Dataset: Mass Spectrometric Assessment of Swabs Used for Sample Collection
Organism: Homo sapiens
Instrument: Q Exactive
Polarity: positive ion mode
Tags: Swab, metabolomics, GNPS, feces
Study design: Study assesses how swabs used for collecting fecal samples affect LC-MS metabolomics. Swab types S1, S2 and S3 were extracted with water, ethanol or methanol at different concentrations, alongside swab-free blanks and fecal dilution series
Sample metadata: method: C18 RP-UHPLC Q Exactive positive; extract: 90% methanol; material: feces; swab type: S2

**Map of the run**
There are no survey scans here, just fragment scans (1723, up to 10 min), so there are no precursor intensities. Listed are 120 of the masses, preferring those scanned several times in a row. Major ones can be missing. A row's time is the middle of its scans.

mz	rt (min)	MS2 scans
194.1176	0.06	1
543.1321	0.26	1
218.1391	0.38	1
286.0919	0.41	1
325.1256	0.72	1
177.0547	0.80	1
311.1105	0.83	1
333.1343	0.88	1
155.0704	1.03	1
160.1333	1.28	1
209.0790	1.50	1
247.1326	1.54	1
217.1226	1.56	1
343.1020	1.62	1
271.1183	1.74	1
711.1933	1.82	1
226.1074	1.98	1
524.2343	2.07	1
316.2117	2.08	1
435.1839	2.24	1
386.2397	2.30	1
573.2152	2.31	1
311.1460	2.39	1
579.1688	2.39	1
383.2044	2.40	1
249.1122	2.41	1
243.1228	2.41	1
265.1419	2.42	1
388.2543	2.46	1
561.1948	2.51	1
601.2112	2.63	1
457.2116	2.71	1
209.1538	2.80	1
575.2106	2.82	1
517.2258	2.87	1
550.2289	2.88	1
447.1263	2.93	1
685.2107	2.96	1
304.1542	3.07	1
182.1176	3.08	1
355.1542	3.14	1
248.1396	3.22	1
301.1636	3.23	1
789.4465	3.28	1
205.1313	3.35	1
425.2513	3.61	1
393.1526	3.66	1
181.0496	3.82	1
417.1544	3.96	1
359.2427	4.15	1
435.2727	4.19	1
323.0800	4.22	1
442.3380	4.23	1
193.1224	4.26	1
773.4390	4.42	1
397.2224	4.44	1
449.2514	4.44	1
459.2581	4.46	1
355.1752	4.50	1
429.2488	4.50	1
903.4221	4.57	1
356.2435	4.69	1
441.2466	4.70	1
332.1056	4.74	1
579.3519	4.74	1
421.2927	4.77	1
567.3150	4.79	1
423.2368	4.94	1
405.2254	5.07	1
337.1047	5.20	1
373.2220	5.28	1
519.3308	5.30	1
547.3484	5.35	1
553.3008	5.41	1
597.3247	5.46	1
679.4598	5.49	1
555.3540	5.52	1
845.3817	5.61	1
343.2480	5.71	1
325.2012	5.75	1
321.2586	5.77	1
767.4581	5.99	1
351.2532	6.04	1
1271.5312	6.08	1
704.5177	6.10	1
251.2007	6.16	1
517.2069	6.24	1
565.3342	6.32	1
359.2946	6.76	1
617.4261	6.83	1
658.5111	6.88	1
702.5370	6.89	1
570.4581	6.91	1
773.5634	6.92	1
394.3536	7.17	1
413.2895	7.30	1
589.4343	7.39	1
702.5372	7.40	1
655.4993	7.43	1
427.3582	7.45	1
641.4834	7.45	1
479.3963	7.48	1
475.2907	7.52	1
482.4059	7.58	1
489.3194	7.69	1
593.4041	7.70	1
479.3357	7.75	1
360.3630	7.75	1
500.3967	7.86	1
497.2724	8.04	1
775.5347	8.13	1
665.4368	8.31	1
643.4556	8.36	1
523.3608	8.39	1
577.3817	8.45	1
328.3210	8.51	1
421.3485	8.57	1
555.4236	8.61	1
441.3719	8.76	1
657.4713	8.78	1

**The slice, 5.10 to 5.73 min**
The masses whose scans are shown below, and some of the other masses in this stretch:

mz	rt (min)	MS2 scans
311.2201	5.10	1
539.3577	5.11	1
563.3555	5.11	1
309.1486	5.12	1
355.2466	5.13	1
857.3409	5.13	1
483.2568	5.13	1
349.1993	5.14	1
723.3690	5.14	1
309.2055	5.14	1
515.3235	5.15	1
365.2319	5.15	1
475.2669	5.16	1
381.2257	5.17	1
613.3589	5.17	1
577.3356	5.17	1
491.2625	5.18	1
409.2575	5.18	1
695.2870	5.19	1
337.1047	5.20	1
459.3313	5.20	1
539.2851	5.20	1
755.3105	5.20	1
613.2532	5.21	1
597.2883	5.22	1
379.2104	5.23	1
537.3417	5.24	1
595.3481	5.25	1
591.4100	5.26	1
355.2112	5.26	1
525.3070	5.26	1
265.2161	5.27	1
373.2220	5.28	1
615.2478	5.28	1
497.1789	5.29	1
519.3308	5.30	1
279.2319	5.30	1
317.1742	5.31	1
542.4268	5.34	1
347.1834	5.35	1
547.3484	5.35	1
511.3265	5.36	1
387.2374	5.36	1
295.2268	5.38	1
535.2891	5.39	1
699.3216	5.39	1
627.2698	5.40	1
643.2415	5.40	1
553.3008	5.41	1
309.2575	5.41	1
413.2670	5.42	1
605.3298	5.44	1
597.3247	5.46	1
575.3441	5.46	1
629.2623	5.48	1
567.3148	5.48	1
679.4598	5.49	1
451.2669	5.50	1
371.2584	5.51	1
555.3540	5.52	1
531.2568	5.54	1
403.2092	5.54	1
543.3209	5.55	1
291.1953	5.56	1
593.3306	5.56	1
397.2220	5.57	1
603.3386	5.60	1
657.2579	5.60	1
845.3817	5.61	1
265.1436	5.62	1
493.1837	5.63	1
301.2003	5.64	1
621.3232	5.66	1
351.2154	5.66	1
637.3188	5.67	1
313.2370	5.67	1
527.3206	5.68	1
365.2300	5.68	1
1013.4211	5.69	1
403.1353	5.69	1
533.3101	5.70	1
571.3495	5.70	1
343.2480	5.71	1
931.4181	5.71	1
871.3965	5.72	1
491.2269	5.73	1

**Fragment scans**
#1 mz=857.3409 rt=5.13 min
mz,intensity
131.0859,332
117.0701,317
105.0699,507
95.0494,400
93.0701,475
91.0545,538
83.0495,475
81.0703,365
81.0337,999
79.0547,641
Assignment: Ion formula probably C38H58NaO20+. This spectrum alone may not be enough to confirm it.
Peak formulas, by exact mass: m/z 79.0547 C6H7+; m/z 81.0337 C5H5O+; m/z 81.0703 C6H9+; m/z 83.0495 C5H7O+; m/z 91.0545 C7H7+; m/z 93.0701 C7H9+; m/z 95.0494 C6H7O+; m/z 105.0699 C8H9+; m/z 117.0701 C9H9+; m/z 131.0859 C10H11+
Possible structures for C38H58O20 [M+Na]+ (probability): CC(=O)OC(C)CC(=O)OC(C)CC(=O)OC(C)CC(=O)OC(C)CC(=O)OC(C)CC(=O)OC(C)CC(=O)OC(C)CC(=O)OC(C)CC(=O)OC(C)CC(=O)O (in silico), p=10%; other, p=90%

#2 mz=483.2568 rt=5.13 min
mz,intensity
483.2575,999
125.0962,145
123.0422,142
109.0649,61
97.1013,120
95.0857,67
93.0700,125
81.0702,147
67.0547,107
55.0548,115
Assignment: Low-mass fragments fit 125.0962 C8H13O+, 109.0649 C7H9O+, 97.1013 C7H13+, 95.0857 C7H11+, 93.0700 C7H9+, 81.0702 C6H9+, 67.0547 C5H7+, 55.0548 C4H7+.

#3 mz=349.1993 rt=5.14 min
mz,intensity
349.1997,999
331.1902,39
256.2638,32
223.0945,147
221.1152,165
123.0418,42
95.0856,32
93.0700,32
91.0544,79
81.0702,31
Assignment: C18H30NaO5+; most likely C18H30O5 as [M+Na]+. No structure assigned. A better scan would help confirm this.
Peak formulas, by exact mass: m/z 81.0702 C6H9+; m/z 91.0544 C7H7+; m/z 93.0700 C7H9+; m/z 95.0856 C7H11+; m/z 123.0418 C5H8NaO2+; m/z 221.1152 C11H18NaO3+; m/z 223.0945 C10H16NaO4+; m/z 349.1997 precursor

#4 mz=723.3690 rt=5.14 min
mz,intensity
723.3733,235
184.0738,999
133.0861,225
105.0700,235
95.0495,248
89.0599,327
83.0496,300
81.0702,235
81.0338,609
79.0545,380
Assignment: Low-mass fragments fit 133.0861 C6H13O3+, 105.0700 C8H9+, 95.0495 C6H7O+, 89.0599 C4H9O2+, 83.0496 C5H7O+, 81.0702 C6H9+, 81.0338 C5H5O+, 79.0545 C6H7+.

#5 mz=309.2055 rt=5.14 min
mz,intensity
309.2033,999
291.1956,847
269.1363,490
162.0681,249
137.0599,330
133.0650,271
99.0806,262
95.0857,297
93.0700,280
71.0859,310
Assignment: Losses from the precursor: H2O to 291.1956. Low-mass fragments fit 99.0806 C6H11O+, 95.0857 C7H11+, 93.0700 C7H9+, 71.0859 C5H11+.

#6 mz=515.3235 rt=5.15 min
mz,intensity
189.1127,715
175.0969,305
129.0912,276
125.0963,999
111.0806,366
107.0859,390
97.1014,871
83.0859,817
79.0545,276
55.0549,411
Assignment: Low-mass fragments fit 129.0912 C7H13O2+, 125.0963 C8H13O+, 111.0806 C7H11O+, 107.0859 C8H11+, 97.1014 C7H13+, 83.0859 C6H11+, 79.0545 C6H7+, 55.0549 C4H7+. Ranked ion formulas (unconfirmed): C27H47O9+, score 0.21.

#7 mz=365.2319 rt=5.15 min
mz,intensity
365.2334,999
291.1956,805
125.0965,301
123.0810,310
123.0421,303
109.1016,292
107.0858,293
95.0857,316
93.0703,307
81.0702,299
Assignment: The ion is C21H33O5+. A better scan would help confirm this.
Peak formulas, by exact mass: m/z 81.0702 C6H9+; m/z 93.0703 C7H9+; m/z 95.0857 C7H11+; m/z 107.0858 C8H11+; m/z 109.1016 C8H13+; m/z 123.0810 C8H11O+; m/z 125.0965 C8H13O+; m/z 291.1956 C18H27O3+ (loss of C3H6O2); m/z 365.2334 precursor

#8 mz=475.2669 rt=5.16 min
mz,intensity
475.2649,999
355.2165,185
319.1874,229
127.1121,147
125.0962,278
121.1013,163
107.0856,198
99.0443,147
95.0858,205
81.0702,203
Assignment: Low-mass fragments fit 127.1121 C8H15O+, 125.0962 C8H13O+, 121.1013 C9H13+, 107.0856 C8H11+, 99.0443 C5H7O2+, 95.0858 C7H11+, 81.0702 C6H9+.

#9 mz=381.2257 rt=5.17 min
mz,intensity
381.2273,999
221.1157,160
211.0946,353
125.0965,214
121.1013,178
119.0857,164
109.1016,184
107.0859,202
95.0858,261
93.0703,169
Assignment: Low-mass fragments fit 125.0965 C8H13O+, 121.1013 C9H13+, 119.0857 C9H11+, 109.1016 C8H13+, 107.0859 C8H11+, 95.0858 C7H11+, 93.0703 C7H9+.

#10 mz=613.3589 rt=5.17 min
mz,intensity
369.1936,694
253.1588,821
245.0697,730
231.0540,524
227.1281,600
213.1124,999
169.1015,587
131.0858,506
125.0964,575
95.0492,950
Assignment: Low-mass fragments fit 169.1015 C13H13+, 131.0858 C10H11+, 125.0964 C8H13O+, 95.0492 C6H7O+.

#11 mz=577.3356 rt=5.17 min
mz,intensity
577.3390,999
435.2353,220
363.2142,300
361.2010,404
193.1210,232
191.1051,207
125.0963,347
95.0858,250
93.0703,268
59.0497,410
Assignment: C30H50NaO9+; most likely C30H50O9 as [M+Na]+. No structure assigned.
Peak formulas, by exact mass: m/z 59.0497 C3H7O+; m/z 93.0703 C7H9+; m/z 95.0858 C7H11+; m/z 125.0963 C8H13O+; m/z 191.1051 C10H16NaO2+; m/z 193.1210 C10H18NaO2+; m/z 361.2010 C21H29O5+; m/z 363.2142 C19H32NaO5+; m/z 435.2353 C22H36NaO7+; m/z 577.3390 precursor

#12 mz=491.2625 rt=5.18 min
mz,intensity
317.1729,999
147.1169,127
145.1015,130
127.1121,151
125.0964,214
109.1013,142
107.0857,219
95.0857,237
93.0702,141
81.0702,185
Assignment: Low-mass fragments fit 147.1169 C11H15+, 145.1015 C11H13+, 127.1121 C8H15O+, 125.0964 C8H13O+, 109.1013 C8H13+, 107.0857 C8H11+, 95.0857 C7H11+, 93.0702 C7H9+, 81.0702 C6H9+. Ranked ion formulas (unconfirmed): C25H40NaO8+, score 0.13.

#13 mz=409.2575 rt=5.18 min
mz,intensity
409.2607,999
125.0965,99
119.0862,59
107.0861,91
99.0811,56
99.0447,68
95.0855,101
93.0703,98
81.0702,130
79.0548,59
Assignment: Ion formula probably C23H37O6+. This ion alone may not settle the call.
Peak formulas, by exact mass: m/z 79.0548 C6H7+; m/z 81.0702 C6H9+; m/z 93.0703 C7H9+; m/z 95.0855 C7H11+; m/z 99.0447 C5H7O2+; m/z 99.0811 C6H11O+; m/z 107.0861 C8H11+; m/z 119.0862 C9H11+; m/z 125.0965 C8H13O+; m/z 409.2607 precursor

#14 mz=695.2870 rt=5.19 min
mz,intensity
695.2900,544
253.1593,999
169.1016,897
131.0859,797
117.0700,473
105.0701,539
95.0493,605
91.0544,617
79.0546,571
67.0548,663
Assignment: Ion formula probably C32H48NaO15+. This ion alone may not settle the call.
Peak formulas, by exact mass: m/z 67.0548 C5H7+; m/z 79.0546 C6H7+; m/z 91.0544 C7H7+; m/z 95.0493 C6H7O+; m/z 105.0701 C8H9+; m/z 117.0700 C9H9+; m/z 131.0859 C10H11+; m/z 169.1016 C13H13+; m/z 253.1593 C18H21O+; m/z 695.2900 precursor

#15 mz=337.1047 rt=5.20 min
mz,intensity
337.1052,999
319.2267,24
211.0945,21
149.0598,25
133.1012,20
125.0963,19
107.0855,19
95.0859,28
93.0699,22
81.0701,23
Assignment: Ion formula probably C18H18NaO5+.
Peak formulas, by exact mass: m/z 81.0701 C6H9+; m/z 93.0699 C7H9+; m/z 95.0859 C7H11+; m/z 107.0855 C8H11+; m/z 125.0963 C8H13O+; m/z 133.1012 C10H13+; m/z 149.0598 C9H9O2+; m/z 337.1052 precursor

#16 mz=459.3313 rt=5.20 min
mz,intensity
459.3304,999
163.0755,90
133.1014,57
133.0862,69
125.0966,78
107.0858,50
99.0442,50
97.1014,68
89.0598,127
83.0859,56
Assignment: Ranked ion formulas (unconfirmed): C25H47O7+, score 0.84. The first would be C25H46O7 as [M+H]+. If C25H47O7+: fragments: 163.0755 C10H11O2+, 133.1014 C10H13+, 125.0966 C8H13O+, 107.0858 C8H11+, 99.0442 C5H7O2+, 97.1014 C7H13+, 83.0859 C6H11+.

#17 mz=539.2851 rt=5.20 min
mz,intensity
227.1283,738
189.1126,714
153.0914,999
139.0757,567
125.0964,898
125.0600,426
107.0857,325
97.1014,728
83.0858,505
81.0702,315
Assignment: The ion is C28H43O10+.
Peak formulas, by exact mass: m/z 81.0702 C6H9+; m/z 83.0858 C6H11+; m/z 97.1014 C7H13+; m/z 107.0857 C8H11+; m/z 125.0600 C7H9O2+; m/z 125.0964 C8H13O+; m/z 139.0757 C8H11O2+; m/z 153.0914 C9H13O2+; m/z 189.1126 C9H17O4+; m/z 227.1283 C12H19O4+

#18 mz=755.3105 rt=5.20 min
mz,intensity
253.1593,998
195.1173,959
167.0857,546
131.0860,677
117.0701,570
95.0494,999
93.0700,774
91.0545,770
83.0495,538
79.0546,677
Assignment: Ion formula probably C34H52NaO17+. This ion alone may not settle the call.
Peak formulas, by exact mass: m/z 79.0546 C6H7+; m/z 83.0495 C5H7O+; m/z 91.0545 C7H7+; m/z 93.0700 C7H9+; m/z 95.0494 C6H7O+; m/z 117.0701 C9H9+; m/z 131.0860 C10H11+; m/z 167.0857 C13H11+; m/z 195.1173 C15H15+; m/z 253.1593 C18H21O+

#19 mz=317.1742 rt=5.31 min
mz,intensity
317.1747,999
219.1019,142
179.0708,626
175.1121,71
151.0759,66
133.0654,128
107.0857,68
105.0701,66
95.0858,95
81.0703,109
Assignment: C19H25O4+; most likely C19H24O4 as [M+H]+. No structure assigned.
Peak formulas, by exact mass: m/z 81.0703 C6H9+; m/z 95.0858 C7H11+; m/z 105.0701 C8H9+; m/z 107.0857 C8H11+; m/z 133.0654 C9H9O+; m/z 151.0759 C9H11O2+; m/z 175.1121 C12H15O+; m/z 179.0708 C10H11O3+; m/z 219.1019 C13H15O3+ (loss of C6H10O); m/z 317.1747 precursor

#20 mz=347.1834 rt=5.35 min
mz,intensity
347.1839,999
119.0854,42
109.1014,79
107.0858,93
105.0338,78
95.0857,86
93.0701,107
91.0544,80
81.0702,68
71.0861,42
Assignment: Ion formula probably C18H28NaO5+. This ion alone may not settle the call.
Peak formulas, by exact mass: m/z 71.0861 C5H11+; m/z 81.0702 C6H9+; m/z 91.0544 C7H7+; m/z 93.0701 C7H9+; m/z 95.0857 C7H11+; m/z 105.0338 C7H5O+; m/z 107.0858 C8H11+; m/z 109.1014 C8H13+; m/z 119.0854 C9H11+; m/z 347.1839 precursor

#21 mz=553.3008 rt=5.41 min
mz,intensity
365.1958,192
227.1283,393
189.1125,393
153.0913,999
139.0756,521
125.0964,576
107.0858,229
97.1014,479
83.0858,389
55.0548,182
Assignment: Ion formula probably C29H45O10+. This ion alone may not settle the call.
Peak formulas, by exact mass: m/z 55.0548 C4H7+; m/z 83.0858 C6H11+; m/z 97.1014 C7H13+; m/z 107.0858 C8H11+; m/z 125.0964 C8H13O+; m/z 139.0756 C8H11O2+; m/z 153.0913 C9H13O2+; m/z 189.1125 C9H17O4+; m/z 227.1283 C12H19O4+; m/z 365.1958 C20H29O6+

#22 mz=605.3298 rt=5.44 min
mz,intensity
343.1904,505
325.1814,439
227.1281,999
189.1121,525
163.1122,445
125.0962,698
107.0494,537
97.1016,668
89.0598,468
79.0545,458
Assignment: Low-mass fragments fit 163.1122 C11H15O+, 125.0962 C8H13O+, 107.0494 C7H7O+, 97.1016 C7H13+, 89.0598 C4H9O2+, 79.0545 C6H7+. Ranked ion formulas (unconfirmed): C33H49O10+, score 0.14.

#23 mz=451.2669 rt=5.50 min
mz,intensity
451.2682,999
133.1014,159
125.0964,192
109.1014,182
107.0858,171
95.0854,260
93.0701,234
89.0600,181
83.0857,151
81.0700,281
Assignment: Low-mass fragments fit 133.1014 C10H13+, 125.0964 C8H13O+, 109.1014 C8H13+, 107.0858 C8H11+, 95.0854 C7H11+, 93.0701 C7H9+, 89.0600 C4H9O2+, 83.0857 C6H11+, 81.0700 C6H9+. Ranked ion formulas (unconfirmed): C23H40NaO7+, score 0.12.

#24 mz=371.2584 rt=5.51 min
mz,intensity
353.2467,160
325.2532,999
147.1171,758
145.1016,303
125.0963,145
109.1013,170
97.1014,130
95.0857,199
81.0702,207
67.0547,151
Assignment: The ion is C24H35O3+.
Peak formulas, by exact mass: m/z 67.0547 C5H7+; m/z 81.0702 C6H9+; m/z 95.0857 C7H11+; m/z 97.1014 C7H13+; m/z 109.1013 C8H13+; m/z 125.0963 C8H13O+; m/z 145.1016 C11H13+; m/z 147.1171 C11H15+; m/z 325.2532 C23H33O+ (loss of CH2O2); m/z 353.2467 C24H33O2+ (loss of H2O)

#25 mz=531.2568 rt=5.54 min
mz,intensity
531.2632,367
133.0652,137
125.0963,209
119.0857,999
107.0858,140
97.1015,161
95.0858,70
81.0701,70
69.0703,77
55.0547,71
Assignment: Ion formula probably C27H40NaO9+.
Peak formulas, by exact mass: m/z 55.0547 C4H7+; m/z 69.0703 C5H9+; m/z 81.0701 C6H9+; m/z 95.0858 C7H11+; m/z 97.1015 C7H13+; m/z 107.0858 C8H11+; m/z 119.0857 C9H11+; m/z 125.0963 C8H13O+; m/z 133.0652 C9H9O+; m/z 531.2632 precursor

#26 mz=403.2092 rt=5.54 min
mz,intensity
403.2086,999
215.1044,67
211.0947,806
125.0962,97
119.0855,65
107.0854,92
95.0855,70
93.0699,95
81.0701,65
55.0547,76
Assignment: C21H32NaO6+; most likely C21H32O6 as [M+Na]+. No structure assigned.
Peak formulas, by exact mass: m/z 55.0547 C4H7+; m/z 81.0701 C6H9+; m/z 93.0699 C7H9+; m/z 95.0855 C7H11+; m/z 107.0854 C8H11+; m/z 119.0855 C9H11+; m/z 125.0962 C8H13O+; m/z 211.0947 C9H16NaO4+; m/z 215.1044 C12H16NaO2+; m/z 403.2086 precursor

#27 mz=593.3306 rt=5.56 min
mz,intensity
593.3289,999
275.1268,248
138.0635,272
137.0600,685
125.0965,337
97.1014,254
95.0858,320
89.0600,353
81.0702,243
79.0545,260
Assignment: Low-mass fragments fit 125.0965 C8H13O+, 97.1014 C7H13+, 95.0858 C7H11+, 89.0600 C4H9O2+, 81.0702 C6H9+, 79.0545 C6H7+. Ranked ion formulas (unconfirmed): C30H50NaO10+, score 0.09.

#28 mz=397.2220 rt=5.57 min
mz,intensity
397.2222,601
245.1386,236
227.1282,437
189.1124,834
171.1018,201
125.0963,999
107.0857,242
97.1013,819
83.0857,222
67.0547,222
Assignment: Ion formula probably C21H33O7+. This ion alone may not settle the call.
Peak formulas, by exact mass: m/z 67.0547 C5H7+; m/z 83.0857 C6H11+; m/z 97.1013 C7H13+; m/z 107.0857 C8H11+; m/z 125.0963 C8H13O+; m/z 171.1018 C9H15O3+; m/z 189.1124 C9H17O4+; m/z 227.1282 C12H19O4+; m/z 245.1386 C12H21O5+; m/z 397.2222 precursor

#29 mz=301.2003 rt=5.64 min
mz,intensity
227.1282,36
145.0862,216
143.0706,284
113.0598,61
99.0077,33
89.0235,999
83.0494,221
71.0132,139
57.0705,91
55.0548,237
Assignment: The ion is C16H29O5+. Class: Fatty Acyls.
Peak formulas, by exact mass: m/z 55.0548 C4H7+; m/z 57.0705 C4H9+; m/z 71.0132 C3H3O2+; m/z 83.0494 C5H7O+; m/z 89.0235 C3H5O3+; m/z 113.0598 C6H9O2+; m/z 143.0706 C7H11O3+; m/z 145.0862 C7H13O3+
Possible structures for C16H28O5 [M+H]+ (probability): C=C(C)COC(CC(=O)OCCCC)C(=O)OCCCC (in silico), p=7%; C=CCCOC(CC(=O)OCCCC)C(=O)OCCCC (in silico), p=3%; other, p=90%

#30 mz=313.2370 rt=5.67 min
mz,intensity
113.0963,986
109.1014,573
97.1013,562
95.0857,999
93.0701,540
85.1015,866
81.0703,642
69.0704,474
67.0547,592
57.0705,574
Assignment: The ion is C18H33O4+.
Peak formulas, by exact mass: m/z 57.0705 C4H9+; m/z 67.0547 C5H7+; m/z 69.0704 C5H9+; m/z 81.0703 C6H9+; m/z 85.1015 C6H13+; m/z 93.0701 C7H9+; m/z 95.0857 C7H11+; m/z 97.1013 C7H13+; m/z 109.1014 C8H13+; m/z 113.0963 C7H13O+

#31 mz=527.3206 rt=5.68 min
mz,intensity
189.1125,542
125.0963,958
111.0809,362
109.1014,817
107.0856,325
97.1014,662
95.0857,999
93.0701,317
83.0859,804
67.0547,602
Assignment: Ranked ion formulas (unconfirmed): C28H47O9+, score 0.73. If C28H47O9+: peaks explained: 189.1125 C9H17O4+, 125.0963 C8H13O+, 111.0809 C7H11O+, 109.1014 C8H13+, 107.0856 C8H11+, 97.1014 C7H13+, 95.0857 C7H11+, 93.0701 C7H9+, 83.0859 C6H11+, 67.0547 C5H7+.

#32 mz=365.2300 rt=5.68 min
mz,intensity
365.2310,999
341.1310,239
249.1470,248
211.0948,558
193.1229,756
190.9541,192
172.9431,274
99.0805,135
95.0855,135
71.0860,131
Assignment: The ion is C19H34NaO5+. This ion alone may not settle the call.
Peak formulas, by exact mass: m/z 71.0860 C5H11+; m/z 95.0855 C7H11+; m/z 99.0805 C6H11O+; m/z 193.1229 C12H17O2+; m/z 211.0948 C9H16NaO4+; m/z 249.1470 C13H22NaO3+; m/z 365.2310 precursor

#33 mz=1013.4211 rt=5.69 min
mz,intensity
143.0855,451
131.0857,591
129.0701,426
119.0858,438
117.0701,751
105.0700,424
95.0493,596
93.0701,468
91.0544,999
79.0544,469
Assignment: Low-mass fragments fit 143.0855 C11H11+, 131.0857 C10H11+, 129.0701 C10H9+, 119.0858 C9H11+, 117.0701 C9H9+, 105.0700 C8H9+, 95.0493 C6H7O+, 93.0701 C7H9+, 91.0544 C7H7+, 79.0544 C6H7+.

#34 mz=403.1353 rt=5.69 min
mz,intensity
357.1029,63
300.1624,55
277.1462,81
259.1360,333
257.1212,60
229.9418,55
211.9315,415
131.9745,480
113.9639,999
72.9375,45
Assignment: Probably not a sample metabolite as such: iron adduct ion, FeC16H31N2O4S+.

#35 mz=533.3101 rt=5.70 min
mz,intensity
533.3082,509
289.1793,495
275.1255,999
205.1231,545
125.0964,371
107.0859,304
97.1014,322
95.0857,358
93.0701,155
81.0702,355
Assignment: Low-mass fragments fit 125.0964 C8H13O+, 107.0859 C8H11+, 97.1014 C7H13+, 95.0857 C7H11+, 93.0701 C7H9+, 81.0702 C6H9+.

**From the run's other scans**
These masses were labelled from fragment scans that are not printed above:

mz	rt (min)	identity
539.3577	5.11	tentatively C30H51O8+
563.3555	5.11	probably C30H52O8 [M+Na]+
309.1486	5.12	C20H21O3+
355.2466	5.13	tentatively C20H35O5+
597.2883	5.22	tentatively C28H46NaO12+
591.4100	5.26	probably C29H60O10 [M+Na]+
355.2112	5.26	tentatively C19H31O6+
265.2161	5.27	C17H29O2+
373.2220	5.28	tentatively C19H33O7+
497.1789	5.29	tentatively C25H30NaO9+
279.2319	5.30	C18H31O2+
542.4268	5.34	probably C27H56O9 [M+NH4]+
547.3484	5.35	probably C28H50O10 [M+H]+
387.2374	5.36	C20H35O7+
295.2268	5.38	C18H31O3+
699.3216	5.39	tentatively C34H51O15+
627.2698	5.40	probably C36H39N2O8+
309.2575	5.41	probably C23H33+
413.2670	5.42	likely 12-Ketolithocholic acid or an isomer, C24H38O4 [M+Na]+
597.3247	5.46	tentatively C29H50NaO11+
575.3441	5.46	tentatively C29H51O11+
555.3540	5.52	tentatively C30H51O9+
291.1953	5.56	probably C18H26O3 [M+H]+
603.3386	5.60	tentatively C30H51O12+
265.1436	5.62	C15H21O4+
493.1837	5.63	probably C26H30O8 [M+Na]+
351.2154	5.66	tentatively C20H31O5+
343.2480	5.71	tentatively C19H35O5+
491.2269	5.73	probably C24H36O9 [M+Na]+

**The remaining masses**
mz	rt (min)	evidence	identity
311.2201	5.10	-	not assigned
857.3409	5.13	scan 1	tentatively C38H58NaO20+
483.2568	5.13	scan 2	not assigned
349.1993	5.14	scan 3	probably C18H30O5 [M+Na]+
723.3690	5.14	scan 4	not assigned
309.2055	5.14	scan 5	not assigned
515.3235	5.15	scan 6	not assigned
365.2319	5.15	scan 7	probably C21H33O5+
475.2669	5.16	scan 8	not assigned
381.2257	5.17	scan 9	not assigned
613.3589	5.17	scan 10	not assigned
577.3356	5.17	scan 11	probably C30H50O9 [M+Na]+
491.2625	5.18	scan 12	not assigned
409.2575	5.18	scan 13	tentatively C23H37O6+
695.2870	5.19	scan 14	tentatively C32H48NaO15+
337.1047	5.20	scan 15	tentatively C18H18NaO5+
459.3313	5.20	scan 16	not assigned
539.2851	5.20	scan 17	C28H43O10+
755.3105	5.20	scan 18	tentatively C34H52NaO17+
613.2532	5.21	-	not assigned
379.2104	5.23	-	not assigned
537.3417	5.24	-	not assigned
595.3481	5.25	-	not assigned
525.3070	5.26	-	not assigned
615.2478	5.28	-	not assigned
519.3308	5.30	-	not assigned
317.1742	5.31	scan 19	probably C19H24O4 [M+H]+
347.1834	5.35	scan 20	tentatively C18H28NaO5+
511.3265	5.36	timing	probably [M+H-2H2O]+ of the molecule that gives 547.3484 (C28H50O10)
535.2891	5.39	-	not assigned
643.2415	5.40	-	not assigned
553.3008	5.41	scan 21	tentatively C29H45O10+
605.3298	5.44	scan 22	not assigned
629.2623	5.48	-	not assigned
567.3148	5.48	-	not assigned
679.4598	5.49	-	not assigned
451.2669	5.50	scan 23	not assigned
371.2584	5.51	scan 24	C24H35O3+
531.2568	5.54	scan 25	tentatively C27H40NaO9+
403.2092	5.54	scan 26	probably C21H32O6 [M+Na]+
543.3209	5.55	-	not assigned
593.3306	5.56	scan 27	not assigned
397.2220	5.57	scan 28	tentatively C21H33O7+
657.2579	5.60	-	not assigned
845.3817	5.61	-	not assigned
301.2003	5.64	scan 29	C16H29O5+
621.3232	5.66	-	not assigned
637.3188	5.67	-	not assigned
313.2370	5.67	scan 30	C18H33O4+
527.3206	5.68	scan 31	not assigned
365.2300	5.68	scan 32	probably C19H34NaO5+
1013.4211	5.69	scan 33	not assigned
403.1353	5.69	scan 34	probably an iron adduct ion
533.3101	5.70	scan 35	not assigned
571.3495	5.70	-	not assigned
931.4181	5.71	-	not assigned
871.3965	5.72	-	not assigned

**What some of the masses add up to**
- At 5.35 min, 2 masses probably come from one molecule, C28H50O10: 547.3484 [M+H]+ and 511.3265 [M+H-2H2O]+.